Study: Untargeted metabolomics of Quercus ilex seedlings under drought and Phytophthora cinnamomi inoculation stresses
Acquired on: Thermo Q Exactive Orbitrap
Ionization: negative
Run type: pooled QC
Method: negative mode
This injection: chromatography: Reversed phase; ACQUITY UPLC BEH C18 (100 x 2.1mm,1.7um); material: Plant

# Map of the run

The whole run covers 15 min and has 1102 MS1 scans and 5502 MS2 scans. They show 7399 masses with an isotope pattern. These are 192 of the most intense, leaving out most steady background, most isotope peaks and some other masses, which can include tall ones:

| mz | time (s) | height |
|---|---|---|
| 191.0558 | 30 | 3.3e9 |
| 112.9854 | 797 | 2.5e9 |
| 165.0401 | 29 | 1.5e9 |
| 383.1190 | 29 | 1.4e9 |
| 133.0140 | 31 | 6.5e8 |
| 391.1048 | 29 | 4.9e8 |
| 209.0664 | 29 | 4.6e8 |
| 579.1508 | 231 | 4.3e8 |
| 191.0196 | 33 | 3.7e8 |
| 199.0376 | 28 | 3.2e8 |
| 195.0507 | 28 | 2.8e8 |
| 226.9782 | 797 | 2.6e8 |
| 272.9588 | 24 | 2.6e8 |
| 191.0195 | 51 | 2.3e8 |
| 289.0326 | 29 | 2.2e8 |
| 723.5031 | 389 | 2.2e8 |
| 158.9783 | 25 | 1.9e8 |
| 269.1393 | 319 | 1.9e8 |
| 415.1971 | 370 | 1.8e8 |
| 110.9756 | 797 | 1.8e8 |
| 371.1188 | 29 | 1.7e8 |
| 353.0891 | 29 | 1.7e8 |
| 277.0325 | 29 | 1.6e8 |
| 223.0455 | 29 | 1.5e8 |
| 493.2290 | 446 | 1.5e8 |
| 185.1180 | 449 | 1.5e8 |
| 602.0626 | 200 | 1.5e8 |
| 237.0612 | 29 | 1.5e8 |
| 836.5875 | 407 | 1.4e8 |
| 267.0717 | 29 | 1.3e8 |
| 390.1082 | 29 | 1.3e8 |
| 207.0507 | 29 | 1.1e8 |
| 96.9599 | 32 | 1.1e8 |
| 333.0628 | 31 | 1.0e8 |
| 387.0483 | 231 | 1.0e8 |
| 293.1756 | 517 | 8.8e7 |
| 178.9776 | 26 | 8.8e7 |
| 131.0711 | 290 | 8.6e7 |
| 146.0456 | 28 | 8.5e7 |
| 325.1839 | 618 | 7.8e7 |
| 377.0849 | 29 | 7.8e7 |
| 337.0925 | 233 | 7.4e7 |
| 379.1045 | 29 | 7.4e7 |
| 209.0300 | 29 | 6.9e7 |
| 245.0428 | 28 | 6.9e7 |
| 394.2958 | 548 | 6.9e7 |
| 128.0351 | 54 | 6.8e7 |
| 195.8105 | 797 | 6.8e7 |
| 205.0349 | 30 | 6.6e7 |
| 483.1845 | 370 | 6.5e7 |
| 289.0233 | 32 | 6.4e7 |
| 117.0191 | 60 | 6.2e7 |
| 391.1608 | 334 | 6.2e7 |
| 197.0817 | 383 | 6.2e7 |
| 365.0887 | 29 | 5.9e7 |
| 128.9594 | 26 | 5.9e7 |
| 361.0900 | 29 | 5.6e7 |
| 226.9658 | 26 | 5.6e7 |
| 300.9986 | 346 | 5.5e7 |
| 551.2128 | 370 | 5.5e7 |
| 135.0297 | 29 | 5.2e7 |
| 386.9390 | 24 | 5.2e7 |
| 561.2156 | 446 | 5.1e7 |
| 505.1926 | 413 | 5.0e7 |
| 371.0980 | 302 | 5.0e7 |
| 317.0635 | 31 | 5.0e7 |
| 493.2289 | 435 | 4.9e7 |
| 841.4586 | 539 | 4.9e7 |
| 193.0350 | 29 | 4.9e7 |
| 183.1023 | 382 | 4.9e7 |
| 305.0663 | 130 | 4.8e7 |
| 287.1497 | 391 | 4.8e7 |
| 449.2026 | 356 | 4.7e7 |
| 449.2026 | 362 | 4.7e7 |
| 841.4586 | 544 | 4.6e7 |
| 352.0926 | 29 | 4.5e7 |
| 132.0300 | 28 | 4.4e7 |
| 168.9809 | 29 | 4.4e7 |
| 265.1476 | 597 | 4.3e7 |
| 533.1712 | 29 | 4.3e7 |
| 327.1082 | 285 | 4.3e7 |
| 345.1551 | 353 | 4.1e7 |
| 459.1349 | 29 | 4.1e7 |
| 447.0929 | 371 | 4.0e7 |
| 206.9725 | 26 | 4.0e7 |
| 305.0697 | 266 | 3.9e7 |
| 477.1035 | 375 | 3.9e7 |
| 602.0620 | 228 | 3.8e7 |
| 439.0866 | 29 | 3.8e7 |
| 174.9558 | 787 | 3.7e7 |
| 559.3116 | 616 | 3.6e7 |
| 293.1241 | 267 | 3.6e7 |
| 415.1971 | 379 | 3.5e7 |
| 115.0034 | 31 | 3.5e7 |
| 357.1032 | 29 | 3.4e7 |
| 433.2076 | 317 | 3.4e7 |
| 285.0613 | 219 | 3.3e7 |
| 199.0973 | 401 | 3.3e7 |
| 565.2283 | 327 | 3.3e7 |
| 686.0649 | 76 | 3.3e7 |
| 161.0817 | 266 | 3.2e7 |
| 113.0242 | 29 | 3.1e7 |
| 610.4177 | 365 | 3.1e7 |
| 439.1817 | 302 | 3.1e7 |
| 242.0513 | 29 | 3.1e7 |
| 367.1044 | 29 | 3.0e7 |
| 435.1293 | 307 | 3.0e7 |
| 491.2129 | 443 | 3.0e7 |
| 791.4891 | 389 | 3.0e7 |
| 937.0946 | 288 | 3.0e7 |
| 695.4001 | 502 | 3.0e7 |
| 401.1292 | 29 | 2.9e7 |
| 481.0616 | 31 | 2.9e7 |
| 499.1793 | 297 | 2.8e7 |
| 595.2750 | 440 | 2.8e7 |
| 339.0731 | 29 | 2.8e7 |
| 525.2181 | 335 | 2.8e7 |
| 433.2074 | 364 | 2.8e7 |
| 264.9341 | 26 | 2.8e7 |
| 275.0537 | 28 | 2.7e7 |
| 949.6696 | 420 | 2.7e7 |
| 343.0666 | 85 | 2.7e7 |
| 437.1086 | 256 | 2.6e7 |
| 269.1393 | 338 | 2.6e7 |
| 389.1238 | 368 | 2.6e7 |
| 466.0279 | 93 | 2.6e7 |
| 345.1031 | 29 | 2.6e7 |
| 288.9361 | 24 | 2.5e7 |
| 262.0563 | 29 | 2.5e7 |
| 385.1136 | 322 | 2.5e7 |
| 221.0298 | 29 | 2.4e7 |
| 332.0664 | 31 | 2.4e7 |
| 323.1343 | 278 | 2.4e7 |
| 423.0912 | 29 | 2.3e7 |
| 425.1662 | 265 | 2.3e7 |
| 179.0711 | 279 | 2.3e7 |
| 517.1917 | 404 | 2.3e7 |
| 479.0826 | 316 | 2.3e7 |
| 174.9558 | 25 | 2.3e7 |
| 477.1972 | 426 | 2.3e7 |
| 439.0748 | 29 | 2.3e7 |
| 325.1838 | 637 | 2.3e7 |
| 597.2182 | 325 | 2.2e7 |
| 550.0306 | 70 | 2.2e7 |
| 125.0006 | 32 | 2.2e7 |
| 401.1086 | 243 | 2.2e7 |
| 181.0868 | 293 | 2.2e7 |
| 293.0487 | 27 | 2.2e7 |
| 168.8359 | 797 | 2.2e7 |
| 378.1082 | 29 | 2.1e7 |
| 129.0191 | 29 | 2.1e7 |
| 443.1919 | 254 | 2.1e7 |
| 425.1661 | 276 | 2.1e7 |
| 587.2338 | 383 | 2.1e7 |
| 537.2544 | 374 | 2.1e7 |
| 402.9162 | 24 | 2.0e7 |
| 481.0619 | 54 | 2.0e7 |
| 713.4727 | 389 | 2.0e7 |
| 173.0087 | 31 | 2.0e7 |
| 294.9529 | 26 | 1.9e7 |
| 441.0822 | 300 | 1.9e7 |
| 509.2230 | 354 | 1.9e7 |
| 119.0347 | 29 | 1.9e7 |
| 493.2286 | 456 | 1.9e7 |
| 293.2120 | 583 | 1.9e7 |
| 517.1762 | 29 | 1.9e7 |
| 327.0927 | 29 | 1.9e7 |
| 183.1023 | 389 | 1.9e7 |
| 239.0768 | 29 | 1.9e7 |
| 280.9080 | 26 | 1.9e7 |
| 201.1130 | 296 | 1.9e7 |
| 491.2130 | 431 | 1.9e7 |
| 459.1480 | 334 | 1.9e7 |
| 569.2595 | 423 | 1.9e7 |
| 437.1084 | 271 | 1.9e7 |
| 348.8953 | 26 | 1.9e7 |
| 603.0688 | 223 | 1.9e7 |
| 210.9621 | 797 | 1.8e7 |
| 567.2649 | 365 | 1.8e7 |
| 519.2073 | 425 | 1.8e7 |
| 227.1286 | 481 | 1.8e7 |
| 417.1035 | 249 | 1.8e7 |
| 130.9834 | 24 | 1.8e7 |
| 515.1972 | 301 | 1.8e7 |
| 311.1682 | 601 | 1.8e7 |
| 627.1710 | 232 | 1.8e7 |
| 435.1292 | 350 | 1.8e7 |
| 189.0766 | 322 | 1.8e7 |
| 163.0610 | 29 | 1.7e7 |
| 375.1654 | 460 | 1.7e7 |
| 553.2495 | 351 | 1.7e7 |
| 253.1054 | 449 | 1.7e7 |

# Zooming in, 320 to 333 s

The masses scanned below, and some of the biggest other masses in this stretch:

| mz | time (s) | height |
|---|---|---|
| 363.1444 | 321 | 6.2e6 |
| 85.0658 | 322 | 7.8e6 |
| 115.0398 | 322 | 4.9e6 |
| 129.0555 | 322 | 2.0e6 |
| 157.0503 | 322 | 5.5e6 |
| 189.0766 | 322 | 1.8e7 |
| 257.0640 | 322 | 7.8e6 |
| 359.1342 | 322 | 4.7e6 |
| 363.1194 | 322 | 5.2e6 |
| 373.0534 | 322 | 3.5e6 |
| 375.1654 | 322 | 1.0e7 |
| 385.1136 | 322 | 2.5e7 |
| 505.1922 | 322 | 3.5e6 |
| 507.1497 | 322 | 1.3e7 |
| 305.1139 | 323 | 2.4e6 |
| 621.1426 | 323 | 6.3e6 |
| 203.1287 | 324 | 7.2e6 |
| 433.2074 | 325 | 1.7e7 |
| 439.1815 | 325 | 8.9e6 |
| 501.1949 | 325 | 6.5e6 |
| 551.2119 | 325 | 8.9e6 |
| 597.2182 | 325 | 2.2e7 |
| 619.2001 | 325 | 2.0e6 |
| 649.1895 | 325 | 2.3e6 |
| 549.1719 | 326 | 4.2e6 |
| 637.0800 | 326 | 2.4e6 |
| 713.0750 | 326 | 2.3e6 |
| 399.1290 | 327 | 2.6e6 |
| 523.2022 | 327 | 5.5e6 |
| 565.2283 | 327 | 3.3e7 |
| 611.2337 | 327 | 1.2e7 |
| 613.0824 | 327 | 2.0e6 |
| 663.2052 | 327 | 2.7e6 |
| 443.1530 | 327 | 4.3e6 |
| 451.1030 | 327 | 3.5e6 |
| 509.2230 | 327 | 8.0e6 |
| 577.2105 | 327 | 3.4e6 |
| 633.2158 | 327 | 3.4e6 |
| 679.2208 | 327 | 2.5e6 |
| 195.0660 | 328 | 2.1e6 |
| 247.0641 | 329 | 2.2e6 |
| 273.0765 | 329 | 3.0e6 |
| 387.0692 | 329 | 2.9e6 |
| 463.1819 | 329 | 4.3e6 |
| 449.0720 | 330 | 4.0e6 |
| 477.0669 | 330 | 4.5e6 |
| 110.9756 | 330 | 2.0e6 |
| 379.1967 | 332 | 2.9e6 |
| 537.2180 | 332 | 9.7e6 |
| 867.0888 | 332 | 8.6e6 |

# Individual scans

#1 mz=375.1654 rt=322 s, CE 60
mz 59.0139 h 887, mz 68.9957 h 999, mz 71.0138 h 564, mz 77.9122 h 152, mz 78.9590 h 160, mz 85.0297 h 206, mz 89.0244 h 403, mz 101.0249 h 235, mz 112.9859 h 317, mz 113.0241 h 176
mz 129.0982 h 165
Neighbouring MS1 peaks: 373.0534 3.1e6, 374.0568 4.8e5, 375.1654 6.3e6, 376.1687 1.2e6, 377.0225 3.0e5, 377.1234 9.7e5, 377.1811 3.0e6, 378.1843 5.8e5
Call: Ion formula C17H27O9-; adduct and structure open. (p = 1.00).
Assigned peaks:
- 59.0139: C2H3O2-
- 71.0138: C3H3O2-
- 85.0297: C4H5O2-
- 89.0244: C3H5O3-
- 101.0249: C4H5O3-
- 113.0241: C5H5O3-
Possible structures (probability):
- Picrocrocin, CC1=C(C=O)C(C)(C)CC(OC2OC(CO)C(O)C(O)C2O)C1 as [M+HCOO]- 0.17
- O=C(O)CC1CCC(O)C1CC=CCOC1OC(CO)C(O)C(O)C1O as [M-H]- 0.03
- O=C(O)CCCC(=O)CCC=CCCOC1OC(CO)C(O)C(O)C1O as [M-H]- 0.03
- something else 0.77

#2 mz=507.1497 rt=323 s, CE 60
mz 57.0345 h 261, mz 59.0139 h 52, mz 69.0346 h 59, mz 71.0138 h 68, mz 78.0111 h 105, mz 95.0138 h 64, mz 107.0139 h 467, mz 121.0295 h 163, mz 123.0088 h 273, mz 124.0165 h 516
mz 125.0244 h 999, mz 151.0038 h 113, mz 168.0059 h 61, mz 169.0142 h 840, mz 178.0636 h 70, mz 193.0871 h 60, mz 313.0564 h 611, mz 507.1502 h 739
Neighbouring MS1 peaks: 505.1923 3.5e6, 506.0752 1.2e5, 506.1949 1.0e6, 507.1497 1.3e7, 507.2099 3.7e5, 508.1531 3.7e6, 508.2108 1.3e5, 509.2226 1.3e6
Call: Ion formula C24H27O12-; adduct and structure open. (p = 0.99).
Assigned peaks:
- 57.0345: C3H5O-
- 59.0139: C2H3O2-
- 69.0346: C4H5O-
- 71.0138: C3H3O2-
- 95.0138: C5H3O2-
- 121.0295: C7H5O2-
- 124.0165: C6H4O3-•
- 125.0244: C6H5O3-
- 169.0142: C7H5O5-
- 193.0871: C11H13O3-
- 313.0564: C13H13O9-
- 507.1502: precursor

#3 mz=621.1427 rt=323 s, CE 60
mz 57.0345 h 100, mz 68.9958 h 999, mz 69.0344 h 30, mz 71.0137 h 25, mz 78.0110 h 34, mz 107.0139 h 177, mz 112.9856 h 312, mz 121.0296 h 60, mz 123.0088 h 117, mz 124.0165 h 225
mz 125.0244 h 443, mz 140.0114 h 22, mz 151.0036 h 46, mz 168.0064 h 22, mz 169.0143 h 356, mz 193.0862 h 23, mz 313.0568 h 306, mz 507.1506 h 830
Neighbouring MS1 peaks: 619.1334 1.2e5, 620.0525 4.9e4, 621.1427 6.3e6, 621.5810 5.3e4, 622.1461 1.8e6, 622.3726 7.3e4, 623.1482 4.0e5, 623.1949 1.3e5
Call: Ion C26H28F3O14-, likely [M+CF3COO]- of C24H28O12; structure open. Another ion of the same compound would help confirm this. (p = 0.92).
Assigned peaks:
- 57.0345: C3H5O-
- 68.9958: CF3-
- 112.9856: C2F3O2-
- 121.0296: C7H5O2-
- 124.0165: C6H4O3-•
- 125.0244: C6H5O3-
- 169.0143: C7H5O5-

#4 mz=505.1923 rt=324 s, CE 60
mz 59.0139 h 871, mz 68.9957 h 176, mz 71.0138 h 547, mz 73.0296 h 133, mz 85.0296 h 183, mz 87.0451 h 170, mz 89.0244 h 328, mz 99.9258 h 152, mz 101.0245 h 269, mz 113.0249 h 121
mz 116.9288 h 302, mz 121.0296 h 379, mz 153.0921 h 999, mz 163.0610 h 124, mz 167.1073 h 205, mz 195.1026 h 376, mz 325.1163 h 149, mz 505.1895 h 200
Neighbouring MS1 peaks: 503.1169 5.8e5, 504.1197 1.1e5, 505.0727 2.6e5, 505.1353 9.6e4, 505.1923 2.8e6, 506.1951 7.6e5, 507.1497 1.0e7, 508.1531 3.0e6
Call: Ion C22H33O13-, likely [M-H]- of C22H34O13; structure open. (p = 0.98).
Assigned peaks:
- 59.0139: C2H3O2-
- 71.0138: C3H3O2-
- 73.0296: C3H5O2-
- 85.0296: C4H5O2-
- 87.0451: C4H7O2-
- 89.0244: C3H5O3-
- 101.0245: C4H5O3-
- 113.0249: C5H5O3-
- 121.0296: C7H5O2-
- 153.0921: C9H13O2-
- 163.0610: C6H11O5-
- 167.1073: C10H15O2-
- 195.1026: C11H15O3-
- 505.1895: precursor

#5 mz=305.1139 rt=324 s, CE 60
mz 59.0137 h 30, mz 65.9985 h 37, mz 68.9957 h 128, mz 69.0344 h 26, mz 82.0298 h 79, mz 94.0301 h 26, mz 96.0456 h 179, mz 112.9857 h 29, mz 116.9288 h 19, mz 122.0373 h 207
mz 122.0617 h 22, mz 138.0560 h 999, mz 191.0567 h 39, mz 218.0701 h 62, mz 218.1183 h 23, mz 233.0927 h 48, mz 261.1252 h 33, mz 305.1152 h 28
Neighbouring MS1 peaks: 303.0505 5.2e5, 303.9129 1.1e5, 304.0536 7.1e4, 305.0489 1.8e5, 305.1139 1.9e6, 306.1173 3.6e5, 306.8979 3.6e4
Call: Ion C15H17N2O5-, likely [M-H]- of C15H18N2O5; structure open. (p = 0.96).
Assigned peaks:
- 82.0298: C4H4NO-
- 96.0456: C5H6NO-
- 122.0373: C7H6O2-•
- 138.0560: C7H8NO2-
- 233.0927: C12H13N2O3-
- 305.1152: precursor

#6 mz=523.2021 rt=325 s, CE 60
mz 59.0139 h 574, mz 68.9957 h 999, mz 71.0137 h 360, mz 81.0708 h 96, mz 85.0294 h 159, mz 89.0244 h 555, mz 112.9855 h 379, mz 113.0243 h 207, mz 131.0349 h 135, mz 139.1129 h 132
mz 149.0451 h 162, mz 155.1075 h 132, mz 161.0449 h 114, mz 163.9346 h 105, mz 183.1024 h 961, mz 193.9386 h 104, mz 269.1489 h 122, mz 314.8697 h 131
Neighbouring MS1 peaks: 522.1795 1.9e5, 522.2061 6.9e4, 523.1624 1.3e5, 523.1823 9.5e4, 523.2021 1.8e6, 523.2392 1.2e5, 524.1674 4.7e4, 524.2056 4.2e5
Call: Ion C22H35O14-, likely [M+HCOO]- of C21H34O12; structure open. (p = 0.91).
Assigned peaks:
- 59.0139: C2H3O2-
- 71.0137: C3H3O2-
- 81.0708: C6H9-
- 85.0294: C4H5O2-
- 89.0244: C3H5O3-
- 113.0243: C5H5O3-
- 131.0349: C5H7O4-
- 139.1129: C9H15O-
- 149.0451: C5H9O5-
- 155.1075: C9H15O2-
- 161.0449: C6H9O5-
- 183.1024: C10H15O3-
Possible structures for C21H34O12 [M+HCOO]- (probability):
- CC(C)(O)C1CC=C(C(=O)OC2OC(COC3OCC(O)C(O)C3O)C(O)C(O)C2O)CC1 0.11
- C=CC(C)(O)CCC=C(C)C(=O)OC1OC(COC2OCC(O)C(O)C2O)C(O)C(O)C1O (in silico) 0.03
- something else 0.86

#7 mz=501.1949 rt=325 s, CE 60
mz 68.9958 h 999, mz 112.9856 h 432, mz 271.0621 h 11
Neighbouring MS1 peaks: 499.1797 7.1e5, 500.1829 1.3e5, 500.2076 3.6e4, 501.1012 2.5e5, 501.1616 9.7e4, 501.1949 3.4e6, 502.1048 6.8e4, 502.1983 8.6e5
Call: Ion formula C21H34NaO12-; adduct and structure open. Another ion of the same compound would help confirm this. (p = 0.97).
Assigned peaks:
- 68.9958: CH2NaO2-
- 112.9856: C2H2NaO4-

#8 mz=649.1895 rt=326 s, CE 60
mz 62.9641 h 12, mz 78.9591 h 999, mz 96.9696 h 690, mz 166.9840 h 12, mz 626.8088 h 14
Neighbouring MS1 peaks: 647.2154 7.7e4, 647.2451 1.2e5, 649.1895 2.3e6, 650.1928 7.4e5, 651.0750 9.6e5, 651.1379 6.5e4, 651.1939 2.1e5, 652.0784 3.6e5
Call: Ranked ion formulas (unconfirmed): C27H38O16P-, score 0.88. Top candidate: [M-H]- of C27H39O16P. If C27H38O16P-: fragments: 96.9696 H2O4P-, 78.9591 O3P-.

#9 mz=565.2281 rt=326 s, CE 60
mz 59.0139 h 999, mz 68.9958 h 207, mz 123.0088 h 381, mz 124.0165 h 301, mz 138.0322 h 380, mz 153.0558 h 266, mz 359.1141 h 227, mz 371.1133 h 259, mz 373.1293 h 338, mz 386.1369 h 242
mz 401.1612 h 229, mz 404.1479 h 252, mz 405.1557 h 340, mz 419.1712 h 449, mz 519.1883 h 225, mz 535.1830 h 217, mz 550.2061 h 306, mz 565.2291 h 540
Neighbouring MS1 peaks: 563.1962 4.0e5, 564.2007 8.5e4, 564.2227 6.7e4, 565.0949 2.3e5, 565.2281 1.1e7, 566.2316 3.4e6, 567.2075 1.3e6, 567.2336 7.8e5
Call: Ion formula C28H37O12-; adduct and structure open. (p = 1.00).
Assigned peaks:
- 59.0139: C2H3O2-
- 124.0165: C6H4O3-•
- 138.0322: C7H6O3-•
- 153.0558: C8H9O3-
- 359.1141: C19H19O7-
- 371.1133: C20H19O7-
- 373.1293: C20H21O7-
- 386.1369: C21H22O7-•
- 401.1612: C22H25O7-
- 404.1479: C21H24O8-•
- 405.1557: C21H25O8-
- 419.1712: C22H27O8-
- 519.1883: C26H31O11-
- 535.1830: C26H31O12-
- 550.2061: C27H34O12-•
- 565.2291: precursor

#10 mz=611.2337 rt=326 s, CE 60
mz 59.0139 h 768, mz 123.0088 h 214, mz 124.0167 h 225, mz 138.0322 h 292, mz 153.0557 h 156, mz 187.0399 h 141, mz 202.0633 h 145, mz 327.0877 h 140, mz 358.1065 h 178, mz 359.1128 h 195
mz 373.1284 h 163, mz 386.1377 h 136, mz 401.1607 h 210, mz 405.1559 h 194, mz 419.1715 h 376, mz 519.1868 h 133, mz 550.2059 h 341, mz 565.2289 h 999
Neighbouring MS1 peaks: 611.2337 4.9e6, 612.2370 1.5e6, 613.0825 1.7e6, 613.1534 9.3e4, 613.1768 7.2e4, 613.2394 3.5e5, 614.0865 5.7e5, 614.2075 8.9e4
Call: Elutes with scan 9, and together they fit one molecule, C28H38O12, as [M-H]- there and [M+HCOO]- here. So this ion is probably C29H39O14-.
Assigned peaks:
- 59.0139: C2H3O2-
- 124.0167: C6H4O3-•
- 138.0322: C7H6O3-•
- 153.0557: C8H9O3-
- 187.0399: C11H7O3-
- 202.0633: C12H10O3-•
- 327.0877: C18H15O6-
- 358.1065: C19H18O7-•
- 359.1128: C19H19O7-
- 373.1284: C20H21O7-
- 386.1377: C21H22O7-•
- 401.1607: C22H25O7-
- 405.1559: C21H25O8-
- 419.1715: C22H27O8-
- 519.1868: C26H31O11-
- 550.2059: C27H34O12-•
- 565.2289: C28H37O12-

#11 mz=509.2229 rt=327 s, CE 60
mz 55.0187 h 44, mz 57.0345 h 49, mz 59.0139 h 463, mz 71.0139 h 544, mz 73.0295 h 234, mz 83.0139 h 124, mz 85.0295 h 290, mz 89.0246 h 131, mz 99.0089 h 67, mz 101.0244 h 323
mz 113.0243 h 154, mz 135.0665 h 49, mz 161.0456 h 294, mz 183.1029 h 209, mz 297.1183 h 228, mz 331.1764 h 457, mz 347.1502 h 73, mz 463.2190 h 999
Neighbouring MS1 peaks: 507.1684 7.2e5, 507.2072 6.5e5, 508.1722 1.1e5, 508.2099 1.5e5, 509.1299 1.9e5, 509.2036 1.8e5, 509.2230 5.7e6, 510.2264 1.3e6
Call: Ion formula C22H37O13-; adduct and structure open. (p = 1.00). Likely class: Prenol lipids.
Assigned peaks:
- 55.0187: C3H3O-
- 57.0345: C3H5O-
- 59.0139: C2H3O2-
- 71.0139: C3H3O2-
- 73.0295: C3H5O2-
- 83.0139: C4H3O2-
- 85.0295: C4H5O2-
- 89.0246: C3H5O3-
- 99.0089: C4H3O3-
- 101.0244: C4H5O3-
- 113.0243: C5H5O3-
- 135.0665: C5H11O4-
- 161.0456: C6H9O5-
- 183.1029: C10H15O3-
- 297.1183: C11H21O9-
- 331.1764: C16H27O7-
- 347.1502: C19H23O6-
- 463.2190: C21H35O11-

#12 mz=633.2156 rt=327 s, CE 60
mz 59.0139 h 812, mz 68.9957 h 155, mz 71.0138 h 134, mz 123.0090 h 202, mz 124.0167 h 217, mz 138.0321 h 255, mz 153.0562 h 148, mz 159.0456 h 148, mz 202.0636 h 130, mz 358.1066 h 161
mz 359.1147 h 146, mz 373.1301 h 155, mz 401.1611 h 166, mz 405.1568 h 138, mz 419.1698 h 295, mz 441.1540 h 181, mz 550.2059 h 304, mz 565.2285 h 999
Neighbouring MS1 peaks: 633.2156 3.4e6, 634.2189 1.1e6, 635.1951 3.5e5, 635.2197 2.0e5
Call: Elutes with scan 9, and together they fit one molecule, C28H38O12, as [M-H]- there and [M-H+HCOONa]- here. That would make the ion C29H38NaO14-.
Assigned peaks:
- 59.0139: C2H3O2-
- 68.9957: CH2NaO2-
- 71.0138: C3H3O2-
- 124.0167: C6H4O3-•
- 138.0321: C7H6O3-•
- 153.0562: C8H9O3-
- 159.0456: C10H7O2-
- 202.0636: C12H10O3-•
- 358.1066: C19H18O7-•
- 359.1147: C19H19O7-
- 373.1301: C20H21O7-
- 401.1611: C22H25O7-
- 419.1698: C20H28NaO8-
- 441.1540: C22H26NaO8-
- 550.2059: C27H34O12-•
- 565.2285: C28H37O12-

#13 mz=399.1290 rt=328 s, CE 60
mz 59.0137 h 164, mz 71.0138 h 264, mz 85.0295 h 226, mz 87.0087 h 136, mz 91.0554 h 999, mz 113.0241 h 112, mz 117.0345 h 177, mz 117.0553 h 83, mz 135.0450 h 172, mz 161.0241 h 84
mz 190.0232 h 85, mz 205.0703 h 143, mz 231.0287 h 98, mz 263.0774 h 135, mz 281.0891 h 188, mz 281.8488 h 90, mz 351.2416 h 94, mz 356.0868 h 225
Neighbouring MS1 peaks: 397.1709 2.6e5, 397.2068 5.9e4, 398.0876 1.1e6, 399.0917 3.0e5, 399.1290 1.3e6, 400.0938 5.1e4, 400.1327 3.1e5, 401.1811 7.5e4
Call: Ion C18H23O10-, likely [M-H]- of C18H24O10; structure open. (p = 0.82).
Assigned peaks:
- 59.0137: C2H3O2-
- 71.0138: C3H3O2-
- 85.0295: C4H5O2-
- 87.0087: C3H3O3-
- 91.0554: C7H7-
- 113.0241: C5H5O3-
- 117.0345: C8H5O-
- 117.0553: C5H9O3-
- 135.0450: C8H7O2-
- 161.0241: C9H5O3-
- 263.0774: C10H15O8-

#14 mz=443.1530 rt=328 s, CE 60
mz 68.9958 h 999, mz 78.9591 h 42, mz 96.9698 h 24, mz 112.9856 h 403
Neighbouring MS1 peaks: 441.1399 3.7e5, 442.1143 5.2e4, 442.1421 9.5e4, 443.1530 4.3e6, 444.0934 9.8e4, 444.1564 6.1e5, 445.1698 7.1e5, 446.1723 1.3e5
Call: Ion formula probably C18H28NaO11-. Another ion of the same compound would help confirm this. (p = 0.60).
Assigned peaks:
- 68.9958: CH2NaO2-
- 112.9856: C2H2NaO4-

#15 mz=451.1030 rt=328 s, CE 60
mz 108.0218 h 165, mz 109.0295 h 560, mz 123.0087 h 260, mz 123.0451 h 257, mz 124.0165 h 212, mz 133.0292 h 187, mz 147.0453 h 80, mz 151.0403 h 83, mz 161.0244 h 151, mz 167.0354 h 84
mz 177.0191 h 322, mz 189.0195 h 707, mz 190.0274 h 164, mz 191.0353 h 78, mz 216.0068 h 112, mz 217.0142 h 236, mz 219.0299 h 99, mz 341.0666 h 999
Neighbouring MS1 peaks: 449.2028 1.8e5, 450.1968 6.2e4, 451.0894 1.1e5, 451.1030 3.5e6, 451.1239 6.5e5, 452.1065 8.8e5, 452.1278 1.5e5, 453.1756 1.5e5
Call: Ion C24H19O9-, likely [M-H]- of C24H20O9; structure open. (p = 0.98).
Assigned peaks:
- 108.0218: C6H4O2-•
- 109.0295: C6H5O2-
- 123.0451: C7H7O2-
- 124.0165: C6H4O3-•
- 133.0292: C8H5O2-
- 147.0453: C9H7O2-
- 151.0403: C8H7O3-
- 161.0244: C9H5O3-
- 167.0354: C8H7O4-
- 177.0191: C9H5O4-
- 190.0274: C10H6O4-•
- 191.0353: C10H7O4-
- 219.0299: C11H7O5-
- 341.0666: C18H13O7-

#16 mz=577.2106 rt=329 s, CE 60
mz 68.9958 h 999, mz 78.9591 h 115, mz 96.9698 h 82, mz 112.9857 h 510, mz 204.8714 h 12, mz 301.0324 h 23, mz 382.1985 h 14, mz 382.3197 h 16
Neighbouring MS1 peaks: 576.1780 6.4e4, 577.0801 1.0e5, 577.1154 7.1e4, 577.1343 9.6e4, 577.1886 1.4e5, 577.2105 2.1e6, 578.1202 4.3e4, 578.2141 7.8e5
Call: Ion formula C23H38NaO15-; adduct and structure open. Another ion of the same compound would help confirm this. (p = 0.90).
Assigned peaks:
- 68.9958: CH2NaO2-
- 112.9857: C2H2NaO4-

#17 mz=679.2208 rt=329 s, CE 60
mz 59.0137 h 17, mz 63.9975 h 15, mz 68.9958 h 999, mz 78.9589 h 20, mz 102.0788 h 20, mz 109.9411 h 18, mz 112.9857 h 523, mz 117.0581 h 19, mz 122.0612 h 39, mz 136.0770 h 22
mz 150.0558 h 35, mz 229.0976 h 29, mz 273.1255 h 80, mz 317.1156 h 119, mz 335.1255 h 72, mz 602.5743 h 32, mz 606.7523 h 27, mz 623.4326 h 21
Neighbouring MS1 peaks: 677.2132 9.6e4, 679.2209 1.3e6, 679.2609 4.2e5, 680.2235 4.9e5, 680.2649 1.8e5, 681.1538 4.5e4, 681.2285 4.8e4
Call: Comes out with scan 12, and together they fit one molecule, C28H38O12, as [M-H+HCOONa]- there and [M+CF3COO]- here. That would make the ion C30H38F3O14-.
Assigned peaks:
- 68.9958: CF3-
- 112.9857: C2F3O2-

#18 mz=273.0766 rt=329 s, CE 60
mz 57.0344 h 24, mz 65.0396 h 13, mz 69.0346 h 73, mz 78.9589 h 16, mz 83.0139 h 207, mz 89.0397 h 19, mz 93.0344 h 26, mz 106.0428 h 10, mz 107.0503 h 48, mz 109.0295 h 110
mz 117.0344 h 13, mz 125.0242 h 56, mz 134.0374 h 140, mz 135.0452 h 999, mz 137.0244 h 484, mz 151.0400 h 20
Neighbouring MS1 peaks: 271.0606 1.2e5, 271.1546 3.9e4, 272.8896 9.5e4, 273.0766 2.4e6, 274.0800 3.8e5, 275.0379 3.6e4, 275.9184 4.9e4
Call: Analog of Blumeatin (COc1cc(O)c2c(c1)OC(c1cc(O)cc(O)c1)CC2=O); mass difference -27.9949, -CO. (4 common, 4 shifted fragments) So [M-H]- of C15H14O5. Treat the relationship as a lead only.
Assigned peaks:
- 69.0346: C4H5O-
- 89.0397: C7H5-
- 93.0344: C6H5O-
- 107.0503: C7H7O-
- 109.0295: C6H5O2-
- 117.0344: C8H5O-
- 134.0374: C8H6O2-•
- 135.0452: C8H7O2-
- 137.0244: C7H5O3-

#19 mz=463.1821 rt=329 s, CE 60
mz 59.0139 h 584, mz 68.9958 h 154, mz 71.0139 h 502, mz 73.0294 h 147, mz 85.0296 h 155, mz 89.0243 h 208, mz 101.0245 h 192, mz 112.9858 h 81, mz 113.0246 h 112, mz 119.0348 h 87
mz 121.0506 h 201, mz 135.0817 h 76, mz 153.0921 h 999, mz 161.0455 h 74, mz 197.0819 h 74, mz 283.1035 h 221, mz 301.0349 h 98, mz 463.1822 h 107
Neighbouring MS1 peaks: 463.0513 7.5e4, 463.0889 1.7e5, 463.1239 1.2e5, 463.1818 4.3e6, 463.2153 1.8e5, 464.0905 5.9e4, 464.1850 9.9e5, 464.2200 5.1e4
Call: Ion C20H31O12-, likely [M-H]- of C20H32O12; structure open. (p = 0.85).
Assigned peaks:
- 59.0139: C2H3O2-
- 71.0139: C3H3O2-
- 73.0294: C3H5O2-
- 85.0296: C4H5O2-
- 89.0243: C3H5O3-
- 101.0245: C4H5O3-
- 113.0246: C5H5O3-
- 119.0348: C4H7O4-
- 121.0506: C4H9O4-
- 135.0817: C9H11O-
- 153.0921: C9H13O2-
- 161.0455: C6H9O5-
- 197.0819: C10H13O4-
- 283.1035: C10H19O9-
- 463.1822: precursor

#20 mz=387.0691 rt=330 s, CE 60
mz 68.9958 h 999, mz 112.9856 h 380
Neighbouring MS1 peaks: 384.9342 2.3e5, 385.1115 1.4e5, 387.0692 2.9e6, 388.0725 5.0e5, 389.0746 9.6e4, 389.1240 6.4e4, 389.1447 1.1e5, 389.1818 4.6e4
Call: Appears at about the same time as scan 18, and the two masses fit one molecule, C15H14O5, as [M-H]- there and [M+CF3COO]- here. The ion is then C17H14F3O7-.
Assigned peaks:
- 68.9958: CF3-
- 112.9856: C2F3O2-

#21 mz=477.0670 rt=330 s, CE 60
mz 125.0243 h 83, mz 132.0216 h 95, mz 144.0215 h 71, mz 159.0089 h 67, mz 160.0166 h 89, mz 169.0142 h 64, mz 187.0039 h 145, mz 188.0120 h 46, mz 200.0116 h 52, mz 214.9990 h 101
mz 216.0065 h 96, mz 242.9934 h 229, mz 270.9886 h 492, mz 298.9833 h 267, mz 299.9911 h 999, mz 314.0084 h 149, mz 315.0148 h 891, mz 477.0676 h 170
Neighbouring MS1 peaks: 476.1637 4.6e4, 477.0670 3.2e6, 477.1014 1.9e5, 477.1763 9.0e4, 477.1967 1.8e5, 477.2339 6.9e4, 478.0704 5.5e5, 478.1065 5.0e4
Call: Ion C21H17O13-, likely [M-H]- of C21H18O13; structure open. (p = 0.97).
Assigned peaks:
- 125.0243: C6H5O3-
- 169.0142: C7H5O5-
- 477.0676: precursor
Possible structures for C21H18O13 [M-H]- (probability):
- Stachyanthuside A, COc1c(O)cc2c(=O)oc3c(O)c(OC4OC(CO)C(O)C(O)C4O)cc4c(=O)oc1c2c34 0.07
- COc1c(O)cc2c(=O)oc3c(OC4OC(CO)C(O)C(O)C4O)c(O)cc4c(=O)oc1c2c34 (in silico) 0.06
- something else 0.87

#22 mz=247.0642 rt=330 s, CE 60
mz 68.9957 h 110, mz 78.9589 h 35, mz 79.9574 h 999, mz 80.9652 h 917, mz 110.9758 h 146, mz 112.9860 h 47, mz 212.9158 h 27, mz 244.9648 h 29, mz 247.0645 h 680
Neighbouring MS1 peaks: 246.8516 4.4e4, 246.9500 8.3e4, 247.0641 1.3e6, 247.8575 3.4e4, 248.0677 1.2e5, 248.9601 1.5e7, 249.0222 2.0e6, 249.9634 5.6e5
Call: Ion C10H15O5S-, likely [M-H]- of C10H16O5S; structure open. (p = 0.94).
Assigned peaks:
- 80.9652: HO3S-
- 110.9758: CH3O4S-
- 247.0645: precursor

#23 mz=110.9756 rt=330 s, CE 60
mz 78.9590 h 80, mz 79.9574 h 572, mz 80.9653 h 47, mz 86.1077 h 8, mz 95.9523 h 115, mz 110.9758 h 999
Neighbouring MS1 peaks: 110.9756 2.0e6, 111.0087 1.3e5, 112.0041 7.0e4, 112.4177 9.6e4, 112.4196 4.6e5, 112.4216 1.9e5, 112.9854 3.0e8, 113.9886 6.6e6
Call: Likely Methyl bisulfate, COS(=O)(=O)O (CH4O4S, [M-H]-). (p = 0.81). Likely class: Organic sulfuric acids and derivatives.
Assigned peaks:
- 80.9653: HO3S-
- 110.9758: precursor
Possible structures for CH4O4S [M-H]- (probability):
- Methyl bisulfate, COS(=O)(=O)O 0.81
- something else 0.19

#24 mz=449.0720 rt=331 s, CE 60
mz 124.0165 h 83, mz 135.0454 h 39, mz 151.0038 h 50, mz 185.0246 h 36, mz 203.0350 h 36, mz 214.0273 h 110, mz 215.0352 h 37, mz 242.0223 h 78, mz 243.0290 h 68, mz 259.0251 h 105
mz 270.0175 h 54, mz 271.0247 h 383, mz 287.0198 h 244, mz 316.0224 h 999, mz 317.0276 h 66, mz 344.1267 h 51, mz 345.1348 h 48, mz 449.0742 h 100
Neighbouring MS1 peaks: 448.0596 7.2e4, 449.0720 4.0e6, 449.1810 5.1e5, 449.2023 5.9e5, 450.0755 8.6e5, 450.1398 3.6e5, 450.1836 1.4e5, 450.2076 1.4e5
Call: [M-H]- of C20H18O12. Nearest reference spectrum Myricetin-3-O-xyloside, Oc1cc(-c2oc3cc(O)cc(O)c3c(=O)c2OC2OCC(O)C(O)C2O)cc(O)c1O; the fit is partial, so an isomer is as likely.
Assigned peaks:
- 243.0290: C13H7O5-
- 259.0251: C13H7O6-
- 316.0224: C15H8O8-•
- 449.0742: precursor

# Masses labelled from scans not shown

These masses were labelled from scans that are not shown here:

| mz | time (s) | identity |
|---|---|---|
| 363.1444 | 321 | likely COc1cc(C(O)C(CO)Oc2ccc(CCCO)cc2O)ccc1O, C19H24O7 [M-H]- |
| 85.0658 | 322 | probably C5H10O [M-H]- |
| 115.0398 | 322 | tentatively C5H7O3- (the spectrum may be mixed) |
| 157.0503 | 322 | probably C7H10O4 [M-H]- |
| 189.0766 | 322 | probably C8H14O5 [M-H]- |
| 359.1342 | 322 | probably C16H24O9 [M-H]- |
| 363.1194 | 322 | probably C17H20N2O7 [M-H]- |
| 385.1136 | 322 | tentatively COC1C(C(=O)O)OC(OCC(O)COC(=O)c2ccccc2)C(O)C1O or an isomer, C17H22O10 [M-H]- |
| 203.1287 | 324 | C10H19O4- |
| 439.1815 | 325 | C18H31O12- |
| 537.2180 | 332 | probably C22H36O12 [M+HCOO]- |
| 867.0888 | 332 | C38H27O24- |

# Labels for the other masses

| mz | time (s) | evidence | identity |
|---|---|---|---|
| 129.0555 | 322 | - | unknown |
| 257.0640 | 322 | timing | probably [M-H+HCOONa]- of the molecule that gives 189.0766 (C8H14O5) |
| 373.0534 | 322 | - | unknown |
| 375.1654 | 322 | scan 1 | C17H27O9- |
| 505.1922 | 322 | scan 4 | probably C22H34O13 [M-H]- |
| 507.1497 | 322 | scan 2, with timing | probably [M-H]- of the molecule that gives 621.1426 (C24H28O12) |
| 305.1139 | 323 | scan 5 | probably C15H18N2O5 [M-H]- |
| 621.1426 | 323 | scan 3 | probably C24H28O12 [M+CF3COO]- |
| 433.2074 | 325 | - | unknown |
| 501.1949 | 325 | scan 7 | probably C21H34NaO12- |
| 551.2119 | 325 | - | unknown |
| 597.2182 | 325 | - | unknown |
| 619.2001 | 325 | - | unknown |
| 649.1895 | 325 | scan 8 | unknown |
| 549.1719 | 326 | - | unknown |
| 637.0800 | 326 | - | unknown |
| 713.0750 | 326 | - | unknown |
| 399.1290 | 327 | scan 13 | probably C18H24O10 [M-H]- |
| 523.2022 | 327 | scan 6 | probably C21H34O12 [M+HCOO]- |
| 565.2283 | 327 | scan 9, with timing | probably [M-H]- of the molecule that gives 633.2158 (C28H38O12) |
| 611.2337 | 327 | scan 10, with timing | probably [M+HCOO]- of the molecule that gives 633.2158 (C28H38O12) |
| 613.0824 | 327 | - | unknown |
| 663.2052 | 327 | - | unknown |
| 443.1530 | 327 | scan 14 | tentatively C18H28NaO11- |
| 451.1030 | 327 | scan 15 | probably C24H20O9 [M-H]- |
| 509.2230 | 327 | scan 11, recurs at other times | C22H37O13- (perhaps background, or a peak's tail) |
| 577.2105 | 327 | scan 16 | probably C23H38NaO15- |
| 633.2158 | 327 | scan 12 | probably C28H38O12 [M-H+HCOONa]- |
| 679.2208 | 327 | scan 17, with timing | probably [M+CF3COO]- of the molecule that gives 633.2158 (C28H38O12) |
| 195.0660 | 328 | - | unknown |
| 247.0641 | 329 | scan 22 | probably C10H16O5S [M-H]- |
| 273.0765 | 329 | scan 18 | probably C15H14O5 [M-H]- |
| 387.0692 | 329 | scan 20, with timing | probably [M+CF3COO]- of the molecule that gives 273.0765 (C15H14O5) |
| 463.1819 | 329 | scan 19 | probably C20H32O12 [M-H]- |
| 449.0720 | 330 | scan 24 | tentatively Myricetin-3-O-xyloside or an isomer, C20H18O12 [M-H]- |
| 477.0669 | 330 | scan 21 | probably C21H18O13 [M-H]- |
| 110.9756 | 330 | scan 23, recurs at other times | likely Methyl bisulfate, CH4O4S [M-H]- (perhaps background, or a peak's tail) |
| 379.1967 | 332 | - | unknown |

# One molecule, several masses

- At 322 s, 2 masses probably come from one molecule, C8H14O5: 189.0766 [M-H]- and 257.0640 [M-H+HCOONa]-.
- At 323 s, 2 masses probably come from one molecule, C24H28O12: 621.1426 [M+CF3COO]- and 507.1497 [M-H]-.
- At 327 s, 4 masses probably come from one molecule, C28H38O12: 633.2158 [M-H+HCOONa]-, 565.2283 [M-H]-, 611.2337 [M+HCOO]- and 679.2208 [M+CF3COO]-.
- At 329 s, 2 masses probably come from one molecule, C15H14O5: 273.0765 [M-H]- and 387.0692 [M+CF3COO]-.